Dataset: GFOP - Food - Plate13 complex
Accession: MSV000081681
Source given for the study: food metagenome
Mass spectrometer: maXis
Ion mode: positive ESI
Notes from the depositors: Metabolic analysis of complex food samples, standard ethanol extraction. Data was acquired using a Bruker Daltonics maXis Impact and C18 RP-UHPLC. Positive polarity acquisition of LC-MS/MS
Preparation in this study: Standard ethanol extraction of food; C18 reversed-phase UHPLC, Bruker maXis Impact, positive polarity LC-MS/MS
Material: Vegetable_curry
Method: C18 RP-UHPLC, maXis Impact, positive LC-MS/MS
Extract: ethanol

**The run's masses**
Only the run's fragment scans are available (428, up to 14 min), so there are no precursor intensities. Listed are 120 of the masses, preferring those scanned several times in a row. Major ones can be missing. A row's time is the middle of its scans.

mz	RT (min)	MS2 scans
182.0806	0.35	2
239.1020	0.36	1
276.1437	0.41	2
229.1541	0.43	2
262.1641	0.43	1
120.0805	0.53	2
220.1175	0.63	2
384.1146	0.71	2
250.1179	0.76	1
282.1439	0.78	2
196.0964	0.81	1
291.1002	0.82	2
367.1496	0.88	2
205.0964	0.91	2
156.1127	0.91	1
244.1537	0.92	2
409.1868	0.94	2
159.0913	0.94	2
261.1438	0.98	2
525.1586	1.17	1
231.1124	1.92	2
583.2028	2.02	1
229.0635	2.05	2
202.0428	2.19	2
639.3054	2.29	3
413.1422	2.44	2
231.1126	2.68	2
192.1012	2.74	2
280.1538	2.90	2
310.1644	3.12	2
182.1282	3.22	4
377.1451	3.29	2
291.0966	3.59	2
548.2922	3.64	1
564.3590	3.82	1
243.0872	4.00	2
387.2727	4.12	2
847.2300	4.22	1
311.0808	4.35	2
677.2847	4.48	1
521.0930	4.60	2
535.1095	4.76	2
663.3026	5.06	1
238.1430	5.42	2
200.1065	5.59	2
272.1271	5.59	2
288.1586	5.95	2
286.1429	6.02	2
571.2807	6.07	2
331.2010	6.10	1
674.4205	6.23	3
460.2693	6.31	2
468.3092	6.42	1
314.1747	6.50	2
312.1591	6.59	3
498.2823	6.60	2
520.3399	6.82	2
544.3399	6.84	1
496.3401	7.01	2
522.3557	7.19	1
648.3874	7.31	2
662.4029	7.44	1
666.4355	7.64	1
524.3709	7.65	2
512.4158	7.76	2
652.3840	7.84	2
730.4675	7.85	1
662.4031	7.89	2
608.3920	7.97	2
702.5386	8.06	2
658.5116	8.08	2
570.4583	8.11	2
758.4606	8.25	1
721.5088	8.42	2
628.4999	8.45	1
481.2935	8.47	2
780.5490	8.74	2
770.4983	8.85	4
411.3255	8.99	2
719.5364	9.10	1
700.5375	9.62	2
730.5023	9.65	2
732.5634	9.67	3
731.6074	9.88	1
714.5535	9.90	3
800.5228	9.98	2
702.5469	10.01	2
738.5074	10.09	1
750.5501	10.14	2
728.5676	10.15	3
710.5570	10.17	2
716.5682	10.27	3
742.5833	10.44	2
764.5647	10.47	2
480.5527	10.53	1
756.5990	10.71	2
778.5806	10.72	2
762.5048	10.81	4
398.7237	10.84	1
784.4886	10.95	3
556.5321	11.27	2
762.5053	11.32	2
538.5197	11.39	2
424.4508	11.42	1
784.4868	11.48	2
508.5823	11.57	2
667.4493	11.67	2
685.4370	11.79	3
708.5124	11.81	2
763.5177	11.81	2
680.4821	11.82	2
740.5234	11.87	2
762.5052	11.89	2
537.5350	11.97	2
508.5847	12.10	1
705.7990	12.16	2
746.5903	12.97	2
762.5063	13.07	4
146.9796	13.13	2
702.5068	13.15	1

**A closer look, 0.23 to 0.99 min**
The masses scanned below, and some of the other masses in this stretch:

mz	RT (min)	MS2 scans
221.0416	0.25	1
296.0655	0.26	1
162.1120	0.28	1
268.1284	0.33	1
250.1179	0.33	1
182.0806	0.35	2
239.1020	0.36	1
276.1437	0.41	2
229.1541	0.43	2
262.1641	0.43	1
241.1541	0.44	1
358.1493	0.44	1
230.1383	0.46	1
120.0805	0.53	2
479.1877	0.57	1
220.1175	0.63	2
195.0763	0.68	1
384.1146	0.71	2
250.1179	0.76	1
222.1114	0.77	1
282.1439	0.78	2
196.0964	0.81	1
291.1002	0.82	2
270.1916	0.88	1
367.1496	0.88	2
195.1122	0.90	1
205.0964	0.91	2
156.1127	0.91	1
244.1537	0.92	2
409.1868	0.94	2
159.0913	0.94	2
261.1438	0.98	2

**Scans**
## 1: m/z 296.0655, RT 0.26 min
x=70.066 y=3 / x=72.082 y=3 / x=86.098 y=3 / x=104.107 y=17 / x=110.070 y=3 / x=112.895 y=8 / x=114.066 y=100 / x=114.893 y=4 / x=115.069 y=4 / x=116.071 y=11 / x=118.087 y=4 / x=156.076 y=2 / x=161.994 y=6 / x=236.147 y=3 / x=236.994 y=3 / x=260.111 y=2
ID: Best ion formula, uncertain: C8H20KNO6P+. Much of the strong signal is not assigned to this ion.

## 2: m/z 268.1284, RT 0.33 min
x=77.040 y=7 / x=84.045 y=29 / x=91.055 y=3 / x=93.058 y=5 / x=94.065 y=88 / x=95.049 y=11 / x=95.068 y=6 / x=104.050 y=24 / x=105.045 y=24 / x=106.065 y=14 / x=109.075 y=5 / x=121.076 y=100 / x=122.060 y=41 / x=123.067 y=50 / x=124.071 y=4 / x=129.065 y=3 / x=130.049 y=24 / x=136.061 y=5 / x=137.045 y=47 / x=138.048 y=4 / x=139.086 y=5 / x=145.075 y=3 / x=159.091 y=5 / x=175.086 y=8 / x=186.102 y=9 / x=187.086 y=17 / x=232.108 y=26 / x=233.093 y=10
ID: [M+H]+ of C12H17N3O4; best candidate, uncertain: Agaritine, NC(CCC(=O)NNc1ccc(CO)cc1)C(=O)O. (p = 0.51). Class: Carboxylic acids and derivatives.
Structure candidates for C12H17N3O4 [M+H]+, most likely first:
Agaritine, NC(CCC(=O)NNc1ccc(CO)cc1)C(=O)O (0.51)
other (0.49)
Assigned peaks:
233.093 C12H13N2O3+ (loss of H2O + NH3)
232.108 C12H14N3O2+ (loss of 2 H2O)
187.086 C11H11N2O+
186.102 C11H12N3+
175.086 C10H11N2O+ (loss of C2H7NO3)
159.091 C10H11N2+ (loss of C2H7NO4)
139.086 C7H11N2O+ (loss of C5H7NO3)
136.061 C4H10NO4+ (loss of C8H8N2)
130.049 C5H8NO3+ (loss of C7H10N2O)
122.060 C7H8NO+ (loss of C5H10N2O3)
121.076 C7H9N2+ (loss of C5H9NO4)
109.075 C6H9N2+ (loss of C6H9NO4)
106.065 C7H8N+ (loss of C5H10N2O4)
105.045 C6H5N2+ (loss of C6H13NO4)
104.050 C7H6N+ (loss of C5H12N2O4)
95.049 C6H7O+ (loss of C6H11N3O3)
94.065 C6H8N+ (loss of C6H10N2O4)
84.045 C4H6NO+ (loss of C8H12N2O3)
77.040 C6H5+ (loss of C6H13N3O4)

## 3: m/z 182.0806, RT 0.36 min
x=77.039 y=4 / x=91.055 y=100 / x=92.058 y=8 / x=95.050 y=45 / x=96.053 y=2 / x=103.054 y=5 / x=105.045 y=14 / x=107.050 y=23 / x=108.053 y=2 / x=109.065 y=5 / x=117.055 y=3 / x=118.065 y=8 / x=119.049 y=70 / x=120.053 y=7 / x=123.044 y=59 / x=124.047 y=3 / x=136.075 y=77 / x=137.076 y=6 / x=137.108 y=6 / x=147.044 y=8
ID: [M+H]+ of Tyrosine (C9H11NO3); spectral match. NC(Cc1ccc(O)cc1)C(=O)O. (Organic acids and derivatives > Carboxylic acids and derivatives).
Assigned peaks:
147.044 C9H7O2+ (loss of H2O + NH3)
136.075 C8H10NO+ tyrosine immonium
123.044 C7H7O2+ (loss of C2H5NO)
119.049 C8H7O+ (loss of CH5NO2)
118.065 C8H8N+ (loss of CH2O2 + H2O)
117.055 C5H9O3+ (loss of C4H3N)
109.065 C7H9O+ from *Cc1ccc(O)cc1
107.050 C7H7O+ hydroxybenzyl
103.054 C8H7+ (loss of CH5NO3)
95.050 C6H7O+ from *c1ccc(O)cc1
91.055 C7H7+ benzyl/tropylium
77.039 C6H5+ phenyl

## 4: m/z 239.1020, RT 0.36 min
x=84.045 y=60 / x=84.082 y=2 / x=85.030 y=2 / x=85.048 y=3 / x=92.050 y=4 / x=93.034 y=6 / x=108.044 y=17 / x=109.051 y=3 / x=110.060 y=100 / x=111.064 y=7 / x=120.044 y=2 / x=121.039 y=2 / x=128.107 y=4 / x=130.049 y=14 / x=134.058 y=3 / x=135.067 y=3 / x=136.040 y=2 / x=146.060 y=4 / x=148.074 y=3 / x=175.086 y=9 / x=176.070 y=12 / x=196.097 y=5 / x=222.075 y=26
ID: Tentatively gamma-Glutaminyl-4-hydroxybenzene, NC(CCC(=O)Nc1ccc(O)cc1)C(=O)O or a related isomer (C11H14N2O4, [M+H]+). (p = 0.51). Class: Carboxylic acids and derivatives.
Structure candidates for C11H14N2O4 [M+H]+, most likely first:
gamma-Glutaminyl-4-hydroxybenzene, NC(CCC(=O)Nc1ccc(O)cc1)C(=O)O (0.42)
2-amino-5-(2-hydroxyanilino)-5-oxopentanoic acid, NC(CCC(=O)Nc1ccccc1O)C(=O)O (0.07)
other (0.51)
Assigned peaks:
222.075 C11H12NO4+ (loss of NH3)
196.097 C10H14NO3+ (loss of HNCO)
176.070 C10H10NO2+ (loss of CH5NO2)
175.086 C10H11N2O+ (loss of CH2O2 + H2O)
130.049 C5H8NO3+ (loss of C6H7NO)
110.060 C6H8NO+ (loss of C5H7NO3)
108.044 C6H6NO+ (loss of C5H9NO3)
93.034 C6H5O+ (loss of C5H10N2O3)
92.050 C6H6N+ (loss of C5H9NO4)
84.045 C4H6NO+ (loss of C7H9NO3)

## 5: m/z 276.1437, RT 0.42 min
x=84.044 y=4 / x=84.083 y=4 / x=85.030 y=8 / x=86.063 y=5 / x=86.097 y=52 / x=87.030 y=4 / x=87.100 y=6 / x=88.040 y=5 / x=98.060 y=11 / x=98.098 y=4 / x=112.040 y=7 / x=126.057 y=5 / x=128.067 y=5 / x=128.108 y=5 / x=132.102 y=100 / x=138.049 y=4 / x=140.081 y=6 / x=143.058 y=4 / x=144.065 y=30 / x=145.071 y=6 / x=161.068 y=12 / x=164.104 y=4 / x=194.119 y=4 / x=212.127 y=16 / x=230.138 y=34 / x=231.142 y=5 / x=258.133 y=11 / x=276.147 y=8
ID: The ion is C12H22NO6+. (p = 0.98). Class: Carboxylic acids and derivatives.
Assigned peaks:
276.147 precursor
258.133 C12H20NO5+ (loss of H2O)
230.138 C11H20NO4+ (loss of CH2O2)
212.127 C11H18NO3+ (loss of CH2O2 + H2O)
144.065 C6H10NO3+ (loss of C6H12O3)
132.102 C6H14NO2+ (loss of C6H8O4)
128.108 C7H14NO+ (loss of C5H8O5)
112.040 C5H6NO2+ (loss of C7H16O4)
98.060 C5H8NO+ (loss of C7H14O5)
88.040 C3H6NO2+ (loss of C9H16O4)
86.097 C5H12N+ (loss of C7H10O6)

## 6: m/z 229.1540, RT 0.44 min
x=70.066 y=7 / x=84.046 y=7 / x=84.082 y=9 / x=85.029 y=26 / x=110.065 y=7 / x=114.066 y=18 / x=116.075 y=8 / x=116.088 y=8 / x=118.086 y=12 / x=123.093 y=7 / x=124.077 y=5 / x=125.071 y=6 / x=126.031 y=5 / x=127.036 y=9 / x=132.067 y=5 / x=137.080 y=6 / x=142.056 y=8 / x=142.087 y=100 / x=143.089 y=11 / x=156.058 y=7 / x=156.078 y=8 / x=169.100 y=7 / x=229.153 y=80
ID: [M]+ of C11H21N2O3; best candidate, uncertain: Tmap, CC(C(=O)N1CCCC1C(=O)[O-])[N+](C)(C)C. A better scan would help confirm this. (p = 0.63).
Structure candidates for C11H20N2O3 [M]+, most likely first:
Tmap, CC(C(=O)N1CCCC1C(=O)[O-])[N+](C)(C)C (0.63)
other (0.37)
Assigned peaks:
229.153 precursor
142.087 C7H12NO2+ (loss of C4H9NO)
125.071 C6H9N2O+ (loss of C5H12O2)
124.077 C7H10NO+ (loss of C4H11NO2)
118.086 C5H12NO2+ (loss of C6H9NO)
85.029 C4H5O2+ (loss of C7H16N2O)
70.066 C4H8N+ (loss of C7H13NO3)

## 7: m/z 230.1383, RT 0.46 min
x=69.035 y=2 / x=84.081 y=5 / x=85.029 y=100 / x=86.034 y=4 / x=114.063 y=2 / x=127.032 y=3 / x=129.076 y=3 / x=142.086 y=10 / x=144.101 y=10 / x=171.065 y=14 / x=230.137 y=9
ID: acylcarnitine; CAR 4:1; C11H19NO4; [M+H]+. The chain is known only by its carbons and double bonds.
Assigned peaks:
230.137 precursor
171.065 C8H11O4+ (loss of C3H9N)
144.101 C7H14NO2+ (loss of C4H6O2)
142.086 C7H12NO2+ (loss of C4H8O2)
85.029 C4H5O2+ (loss of C7H15NO2)
84.081 C5H10N+ (loss of C6H10O4)

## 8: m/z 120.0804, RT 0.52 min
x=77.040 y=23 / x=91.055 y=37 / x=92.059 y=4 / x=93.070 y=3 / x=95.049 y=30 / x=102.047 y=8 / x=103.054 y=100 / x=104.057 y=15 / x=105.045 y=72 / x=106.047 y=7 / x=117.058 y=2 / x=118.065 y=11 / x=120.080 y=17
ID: The ion is C8H10N+. (p = 1.00).
Assigned peaks:
120.080 precursor
103.054 C8H7+ (loss of NH3)
91.055 C7H7+ (loss of CH3N)
77.040 C6H5+ (loss of C2H5N)

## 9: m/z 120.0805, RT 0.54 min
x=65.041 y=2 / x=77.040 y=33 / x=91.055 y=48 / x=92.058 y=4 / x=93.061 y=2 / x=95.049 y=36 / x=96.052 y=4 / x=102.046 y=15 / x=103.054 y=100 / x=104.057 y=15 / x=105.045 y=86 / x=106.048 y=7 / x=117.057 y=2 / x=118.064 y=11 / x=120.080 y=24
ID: The ion is C8H10N+. (p = 1.00).
Assigned peaks:
120.080 precursor
103.054 C8H7+ (loss of NH3)
91.055 C7H7+ (loss of CH3N)
77.040 C6H5+ (loss of C2H5N)

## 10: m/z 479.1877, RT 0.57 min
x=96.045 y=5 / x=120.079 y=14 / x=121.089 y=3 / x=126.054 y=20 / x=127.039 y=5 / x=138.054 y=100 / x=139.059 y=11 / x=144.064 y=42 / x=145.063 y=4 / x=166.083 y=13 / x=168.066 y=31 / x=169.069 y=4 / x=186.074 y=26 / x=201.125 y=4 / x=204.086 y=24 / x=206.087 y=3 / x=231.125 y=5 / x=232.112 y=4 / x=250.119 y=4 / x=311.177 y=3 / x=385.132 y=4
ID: Likely (NAG)(NAM)-None, CC(=O)NC1C(OC2C(CO)OC(O)C(NC(C)=O)C2OC(C)C(=O)O)OC(CO)C(O)C1O or a close isomer (C19H32N2O13, [M+H-H2O]+). (p = 0.79). Class: Organooxygen compounds.
Structure candidates, most likely first:
(NAG)(NAM)-None, CC(=O)NC1C(OC2C(CO)OC(O)C(NC(C)=O)C2OC(C)C(=O)O)OC(CO)C(O)C1O as [M+H-H2O]+ (0.47)
(NAG)(anNAM)-None, CC(=O)NC1C(OC2C3COC(O3)C(NC(C)=O)C2OC(C)C(=O)O)OC(CO)C(O)C1O as [M+H]+ (0.07)
beta-MurNAc-(1->4)-GlcpNAc, CC(=O)NC1C(O)OC(CO)C(OC2OC(CO)C(O)C(OC(C)C(=O)O)C2NC(C)=O)C1O as [M+H-H2O]+ (0.07)
CC(=O)NC1C(OC(=O)C(C)OC2C(O)C(CO)OC(O)C2NC(C)=O)OC(CO)C(O)C1O as [M+H-H2O]+ (0.03)
other (0.36)
Assigned peaks:
232.112 C17H14N+
204.086 C8H14NO5+
201.125 C9H17N2O3+
168.066 C8H10NO3+
144.064 C6H10NO3+
138.054 C7H8NO2+
127.039 C6H7O3+
126.054 C6H8NO2+
120.079 C8H10N+
96.045 C5H6NO+

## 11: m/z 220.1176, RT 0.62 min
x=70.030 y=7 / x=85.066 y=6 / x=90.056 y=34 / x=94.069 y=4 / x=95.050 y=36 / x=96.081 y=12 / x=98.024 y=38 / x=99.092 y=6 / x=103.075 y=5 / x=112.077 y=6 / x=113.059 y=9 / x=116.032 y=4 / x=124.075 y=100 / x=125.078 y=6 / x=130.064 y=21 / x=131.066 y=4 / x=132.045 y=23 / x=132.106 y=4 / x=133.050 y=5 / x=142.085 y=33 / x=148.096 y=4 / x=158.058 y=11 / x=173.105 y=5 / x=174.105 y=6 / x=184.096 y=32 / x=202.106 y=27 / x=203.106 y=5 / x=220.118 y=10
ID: pantothenic acid, CC(C)(CO)C(O)C(=O)NCCC(=O)O; C9H17NO5, [M+H]+. No standard was run. (p = 0.91). Class: Organooxygen compounds.
Structure candidates for C9H17NO5 [M+H]+, most likely first:
pantothenic acid, CC(C)(CO)C(O)C(=O)NCCC(=O)O (0.91)
other (0.09)
Assigned peaks:
220.118 precursor
202.106 C9H16NO4+ (loss of H2O)
184.096 C9H14NO3+ (loss of 2 H2O)
148.096 C6H14NO3+ from *NC(=O)C(O)C(C)(C)CO
142.085 C7H12NO2+ (loss of C2H6O3)
132.045 C8H6NO+
130.064 C9H8N+
124.075 C7H10NO+
113.059 C6H9O2+ (loss of C3H9NO3)
103.075 C5H11O2+ from *C(O)C(C)(C)CO
98.024 C4H4NO2+
96.081 C6H10N+ (loss of C3H8O5)
90.056 C3H8NO2+ (loss of C6H10O3)
85.066 C5H9O+ (loss of C4H9NO4)

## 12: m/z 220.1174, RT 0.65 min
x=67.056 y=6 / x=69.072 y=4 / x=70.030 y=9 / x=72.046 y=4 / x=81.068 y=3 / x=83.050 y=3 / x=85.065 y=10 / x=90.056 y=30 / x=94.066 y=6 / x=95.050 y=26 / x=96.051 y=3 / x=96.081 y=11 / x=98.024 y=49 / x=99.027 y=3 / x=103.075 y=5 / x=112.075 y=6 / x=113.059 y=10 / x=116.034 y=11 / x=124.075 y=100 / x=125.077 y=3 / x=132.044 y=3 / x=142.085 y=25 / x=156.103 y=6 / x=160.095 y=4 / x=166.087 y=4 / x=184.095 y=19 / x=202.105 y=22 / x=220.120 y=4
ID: Tentative: pantothenic acid (C9H17NO5, [M+H]+), CC(C)(CO)C(O)C(=O)NCCC(=O)O, or a close isomer. Class: Organic oxygen compounds > Organooxygen compounds.
Assigned peaks:
220.120 precursor
184.095 C9H14NO3+ (loss of 2 H2O)
160.095 C7H14NO3+ (loss of C2H4O2)
156.103 C8H14NO2+ (loss of CH2O2 + H2O)
142.085 C7H12NO2+ (loss of C2H6O3)
124.075 C7H10NO+
116.034 C4H6NO3+ (loss of C5H12O2)
113.059 C6H9O2+ (loss of C3H9NO3)
112.075 C6H10NO+ (loss of C3H8O4)
103.075 C5H11O2+ (loss of C4H7NO3)
98.024 C4H4NO2+
96.081 C6H10N+ (loss of C3H8O5)
95.050 C6H7O+
90.056 C3H8NO2+ (loss of C6H10O3)
85.065 C5H9O+ (loss of C4H9NO4)
83.050 C5H7O+ (loss of C4H11NO4)
81.068 C6H9+ (loss of C3H9NO5)
72.046 C3H6NO+ (loss of C6H12O4)
70.030 C3H4NO+ (loss of C6H14O4)

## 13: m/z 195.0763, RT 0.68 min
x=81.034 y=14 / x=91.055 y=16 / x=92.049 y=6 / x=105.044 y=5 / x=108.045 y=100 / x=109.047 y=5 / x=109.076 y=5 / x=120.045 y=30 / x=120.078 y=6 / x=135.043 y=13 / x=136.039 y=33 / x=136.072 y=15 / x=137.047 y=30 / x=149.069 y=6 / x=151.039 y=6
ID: Likely formula C9H10N2O3 ([M+H]+, ion C9H11N2O3+). (p = 0.78). Class: Benzene and substituted derivatives.
Structure candidates for C9H10N2O3 [M+H]+, most likely first:
4-(2-acetylhydrazinyl)benzoic acid, CC(=O)NNc1ccc(C(=O)O)cc1 (0.25)
XK-90, CC(=O)NNc1ccc(O)c(C=O)c1 (0.06)
[4-(2-acetylhydrazinyl)phenyl] formate, CC(=O)NNc1ccc(OC=O)cc1 (0.05)
other (0.64)
Assigned peaks:
151.039 C8H7O3+ (loss of CH4N2)
136.039 C7H6NO2+ (loss of C2H5NO)
135.043 C8H7O2+ (loss of CH4N2O)
120.045 C7H6NO+ (loss of C2H5NO2)
109.076 C6H9N2+ (loss of C3H2O3)
108.045 C6H6NO+ (loss of C3H5NO2)
105.044 C6H5N2+ (loss of C3H6O3)
92.049 C6H6N+ (loss of C3H5NO3)
91.055 C7H7+ (loss of C2H4N2O3)
81.034 C5H5O+ (loss of C4H6N2O2)

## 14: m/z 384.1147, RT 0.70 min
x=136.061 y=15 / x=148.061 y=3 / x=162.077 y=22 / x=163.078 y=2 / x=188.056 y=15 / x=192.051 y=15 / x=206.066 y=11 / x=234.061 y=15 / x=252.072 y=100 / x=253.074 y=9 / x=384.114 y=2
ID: C14H17N5O8, seen as [M+H]+. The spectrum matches S-N6-succinyladenosine, O=C(O)CC(Nc1ncnc2c1ncn2C1OC(CO)C(O)C1O)C(=O)O (MSI level 2).
Assigned peaks:
384.114 precursor
252.072 C9H10N5O4+ from *n1cnc2c(NC(CC(=O)O)C(=O)O)ncnc21

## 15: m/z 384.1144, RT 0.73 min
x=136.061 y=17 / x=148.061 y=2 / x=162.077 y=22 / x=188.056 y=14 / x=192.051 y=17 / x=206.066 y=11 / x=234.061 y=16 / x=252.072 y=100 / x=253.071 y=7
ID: C14H17N5O8, seen as [M+H]+. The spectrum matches S-N6-succinyladenosine, n1cnc(NC(CC(=O)O)C(=O)O)c2ncn(C3OC(CO)C(O)C3O)c12 (MSI level 2). Class: Nucleosides, nucleotides, and analogues > Purine nucleosides.
Assigned peaks:
252.072 C9H10N5O4+ from *n1cnc2c(NC(CC(=O)O)C(=O)O)ncnc21

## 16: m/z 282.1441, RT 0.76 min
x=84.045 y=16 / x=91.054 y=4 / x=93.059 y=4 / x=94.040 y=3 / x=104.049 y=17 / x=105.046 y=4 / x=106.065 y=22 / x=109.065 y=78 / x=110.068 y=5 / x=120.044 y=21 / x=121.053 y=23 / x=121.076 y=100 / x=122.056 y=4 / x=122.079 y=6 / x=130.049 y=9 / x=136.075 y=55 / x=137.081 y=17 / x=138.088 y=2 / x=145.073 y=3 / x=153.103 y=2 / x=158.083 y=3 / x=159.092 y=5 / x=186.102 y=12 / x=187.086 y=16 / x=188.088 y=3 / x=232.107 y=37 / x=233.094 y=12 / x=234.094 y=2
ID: Fragments with one fitting formula: 130.049 C5H8NO3+, 106.065 C7H8N+, 104.049 C7H6N+, 84.045 C4H6NO+. Often a marker: 84.045 (glutamate or glutamine fragment); isomers are possible. Ranked ion formulas (unconfirmed): C13H20N3O4+, score 0.36.

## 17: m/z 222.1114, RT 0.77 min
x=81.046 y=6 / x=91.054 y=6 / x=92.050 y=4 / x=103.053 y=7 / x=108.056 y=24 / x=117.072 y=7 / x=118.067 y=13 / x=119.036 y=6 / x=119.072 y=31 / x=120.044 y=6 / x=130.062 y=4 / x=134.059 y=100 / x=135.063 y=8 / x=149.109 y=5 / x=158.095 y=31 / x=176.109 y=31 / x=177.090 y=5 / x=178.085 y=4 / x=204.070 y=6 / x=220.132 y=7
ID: [M+H]+ of C12H15NO3; best candidate, uncertain: 2-(2-oxopropylamino)-3-phenylpropanoic acid, CC(=O)CNC(Cc1ccccc1)C(=O)O. (p = 0.69).
Structure candidates for C12H15NO3 [M+H]+, most likely first:
2-(2-oxopropylamino)-3-phenylpropanoic acid, CC(=O)CNC(Cc1ccccc1)C(=O)O (0.69)
other (0.31)
Assigned peaks:
178.085 C10H12NO2+ (loss of C2H4O)
177.090 C11H13O2+ (loss of CH3NO)
134.059 C8H8NO+ (loss of C4H8O2)
120.044 C7H6NO+ (loss of C5H10O2)
103.053 C8H7+ (loss of C4H9NO3)
92.050 C6H6N+ (loss of C6H10O3)
91.054 C7H7+ (loss of C5H9NO3)

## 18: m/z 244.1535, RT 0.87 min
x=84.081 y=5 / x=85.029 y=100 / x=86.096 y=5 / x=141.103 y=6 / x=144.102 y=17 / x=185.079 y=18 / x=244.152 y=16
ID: [M+H]+ of CAR 5:1, C12H21NO4 (rule-based lipid annotation).
Assigned peaks:
244.152 precursor
144.102 C7H14NO2+ (loss of C5H8O2)
86.096 C5H12N+ (loss of C7H10O4)
85.029 C4H5O2+ (loss of C8H17NO2)
84.081 C5H10N+ (loss of C7H12O4)

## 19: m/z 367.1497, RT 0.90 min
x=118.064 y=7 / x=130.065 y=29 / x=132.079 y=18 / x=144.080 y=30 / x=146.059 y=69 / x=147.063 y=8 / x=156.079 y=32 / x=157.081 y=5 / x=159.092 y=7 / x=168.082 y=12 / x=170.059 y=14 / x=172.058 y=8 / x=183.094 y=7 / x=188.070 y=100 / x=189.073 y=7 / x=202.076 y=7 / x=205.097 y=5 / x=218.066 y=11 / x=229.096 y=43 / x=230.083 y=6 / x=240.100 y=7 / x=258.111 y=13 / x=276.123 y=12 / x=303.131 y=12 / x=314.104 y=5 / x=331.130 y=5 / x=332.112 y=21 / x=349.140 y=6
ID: [M+H]+ of C17H22N2O7. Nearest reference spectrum 1-beta-D-Glucopyranosyl-L-tryptophan, NC(Cc1cn(C2OC(CO)C(O)C(O)C2O)c2ccccc12)C(=O)O; the fit is partial, so an isomer is as likely.
Assigned peaks:
332.112 C17H18NO6+ (loss of H2O + NH3)
314.104 C17H16NO5+ (loss of 2 H2O + NH3)
276.123 C15H18NO4+ (loss of C2H5NO3)
258.111 C15H16NO3+ (loss of C2H7NO4)
240.100 C15H14NO2+
229.096 C13H13N2O2+ (loss of C4H10O5)
218.066 C8H12NO6+ (loss of C9H11NO)
188.070 C11H10NO2+ (loss of C6H13NO5)
170.059 C11H8NO+ (loss of C6H15NO6)
159.092 C10H11N2+
146.059 C9H8NO+
144.080 C10H10N+
130.065 C9H8N+
118.064 C8H8N+

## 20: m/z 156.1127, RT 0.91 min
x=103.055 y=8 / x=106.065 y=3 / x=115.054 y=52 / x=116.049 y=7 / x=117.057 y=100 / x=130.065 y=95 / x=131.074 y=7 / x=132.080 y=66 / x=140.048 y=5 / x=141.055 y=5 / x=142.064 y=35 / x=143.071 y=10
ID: No confident match or formula.

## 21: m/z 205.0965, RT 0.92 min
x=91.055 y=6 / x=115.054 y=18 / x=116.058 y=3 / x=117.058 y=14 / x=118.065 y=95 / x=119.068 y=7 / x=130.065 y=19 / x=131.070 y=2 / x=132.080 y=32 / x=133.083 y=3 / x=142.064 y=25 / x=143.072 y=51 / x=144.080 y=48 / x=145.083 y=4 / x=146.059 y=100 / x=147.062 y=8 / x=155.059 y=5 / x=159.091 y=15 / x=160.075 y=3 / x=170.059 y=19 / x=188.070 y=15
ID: Putatively Tryptophan (C11H12N2O2, [M+H]+): NC(Cc1c[nH]c2ccccc12)C(=O)O.
Assigned peaks:
188.070 C11H10NO2+ (loss of NH3)
170.059 C11H8NO+ (loss of H2O + NH3)
159.091 C10H11N2+ tryptophan immonium
146.059 C9H8NO+ (loss of C2H5NO)
144.080 C10H10N+ (loss of CH3NO2)
142.064 C10H8N+ (loss of CH5NO2)
132.080 C9H10N+ from *Cc1c[nH]c2ccccc12
130.065 C9H8N+ indolylmethyl (quinolinium)
118.065 C8H8N+ from *c1c[nH]c2ccccc12
115.054 C9H7+ (loss of C2H6N2O2)
91.055 C7H7+ (loss of C4H6N2O2)

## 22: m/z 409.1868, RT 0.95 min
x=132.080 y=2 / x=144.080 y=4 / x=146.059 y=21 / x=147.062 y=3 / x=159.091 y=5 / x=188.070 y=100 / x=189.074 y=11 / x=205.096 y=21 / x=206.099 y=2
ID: Elutes with scan 21, and the two masses fit one molecule, C11H12N2O2, as [M+H]+ there and [2M+H]+ here. The ion is then C22H25N4O4+.
Assigned peaks:
205.096 C11H13N2O2+
188.070 C11H10NO2+
159.091 C10H11N2+
146.059 C9H8NO+

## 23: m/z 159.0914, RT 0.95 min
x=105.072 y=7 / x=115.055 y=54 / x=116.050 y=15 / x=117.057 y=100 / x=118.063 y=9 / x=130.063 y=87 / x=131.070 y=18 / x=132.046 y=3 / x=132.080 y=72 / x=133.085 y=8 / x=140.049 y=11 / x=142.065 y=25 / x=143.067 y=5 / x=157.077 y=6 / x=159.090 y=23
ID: Likely formula C10H10N2 ([M+H]+, ion C10H11N2+). (p = 0.94). Class: Indoles and derivatives.
Structure candidates for C10H10N2 [M+H]+, most likely first:
1,2,3,4-tetrahydropyrrolo[2,3-b]indole, c1ccc2c3c([nH]c2c1)NCC3 (0.39)
3-(aziridin-2-yl)-1H-indole, c1ccc2c(C3CN3)c[nH]c2c1 (0.10)
2-(1H-indol-3-yl)ethanimine, N=CCc1c[nH]c2ccccc12 (0.06)
other (0.45)
Assigned peaks:
159.090 precursor
142.065 C10H8N+ (loss of NH3)
132.080 C9H10N+ (loss of HCN)
116.050 C8H6N+ (loss of C2H5N)
115.055 C9H7+ (loss of CH4N2)

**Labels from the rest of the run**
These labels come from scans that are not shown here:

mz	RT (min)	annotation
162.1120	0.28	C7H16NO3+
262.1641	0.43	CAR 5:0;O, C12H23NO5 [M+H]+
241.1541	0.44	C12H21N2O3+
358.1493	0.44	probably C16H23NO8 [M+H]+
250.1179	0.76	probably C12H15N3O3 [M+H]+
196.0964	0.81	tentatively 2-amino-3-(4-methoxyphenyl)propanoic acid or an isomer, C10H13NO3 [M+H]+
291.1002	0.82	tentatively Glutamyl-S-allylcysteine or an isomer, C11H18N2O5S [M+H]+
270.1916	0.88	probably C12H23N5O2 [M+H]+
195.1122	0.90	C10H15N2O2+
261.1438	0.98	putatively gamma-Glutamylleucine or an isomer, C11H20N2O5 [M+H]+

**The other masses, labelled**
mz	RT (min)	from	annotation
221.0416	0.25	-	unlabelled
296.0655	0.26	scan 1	tentatively C8H20KNO6P+ (the spectrum may be mixed)
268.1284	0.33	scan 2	tentatively Agaritine, C12H17N3O4 [M+H]+
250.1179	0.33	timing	probably [M+H-H2O]+ of the molecule that gives 268.1284 (tentatively Agaritine)
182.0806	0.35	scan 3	putatively Tyrosine, C9H11NO3 [M+H]+
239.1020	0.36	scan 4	tentatively gamma-Glutaminyl-4-hydroxybenzene or an isomer, C11H14N2O4 [M+H]+
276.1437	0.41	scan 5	C12H22NO6+
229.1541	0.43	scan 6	tentatively Tmap, C11H21N2O3 [M]+
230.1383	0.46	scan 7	CAR 4:1, C11H19NO4 [M+H]+
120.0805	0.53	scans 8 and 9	C8H10N+
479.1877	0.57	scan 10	likely (NAG)(NAM)-None or an isomer, C19H32N2O13 [M+H-H2O]+
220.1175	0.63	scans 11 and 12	pantothenic acid, C9H17NO5 [M+H]+
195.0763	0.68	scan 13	probably C9H10N2O3 [M+H]+
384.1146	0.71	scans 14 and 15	putatively S-N6-succinyladenosine, C14H17N5O8 [M+H]+
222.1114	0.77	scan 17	tentatively 2-(2-oxopropylamino)-3-phenylpropanoic acid, C12H15NO3 [M+H]+
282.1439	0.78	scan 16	unlabelled
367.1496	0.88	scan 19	tentatively 1-beta-D-Glucopyranosyl-L-tryptophan or an isomer, C17H22N2O7 [M+H]+
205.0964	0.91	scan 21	putatively Tryptophan, C11H12N2O2 [M+H]+
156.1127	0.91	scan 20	unlabelled
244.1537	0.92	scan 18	CAR 5:1, C12H21NO4 [M+H]+
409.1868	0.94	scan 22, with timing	probably [2M+H]+ of the molecule that gives 205.0964 (putatively Tryptophan)
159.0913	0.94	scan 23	probably C10H10N2 [M+H]+

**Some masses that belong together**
- At 0.33 min, 2 masses probably come from one molecule, tentatively Agaritine (C12H17N3O4): 268.1284 [M+H]+ and 250.1179 [M+H-H2O]+.
- At 0.91 min, 2 masses probably come from one molecule, putatively Tryptophan (C11H12N2O2): 205.0964 [M+H]+ and 409.1868 [2M+H]+.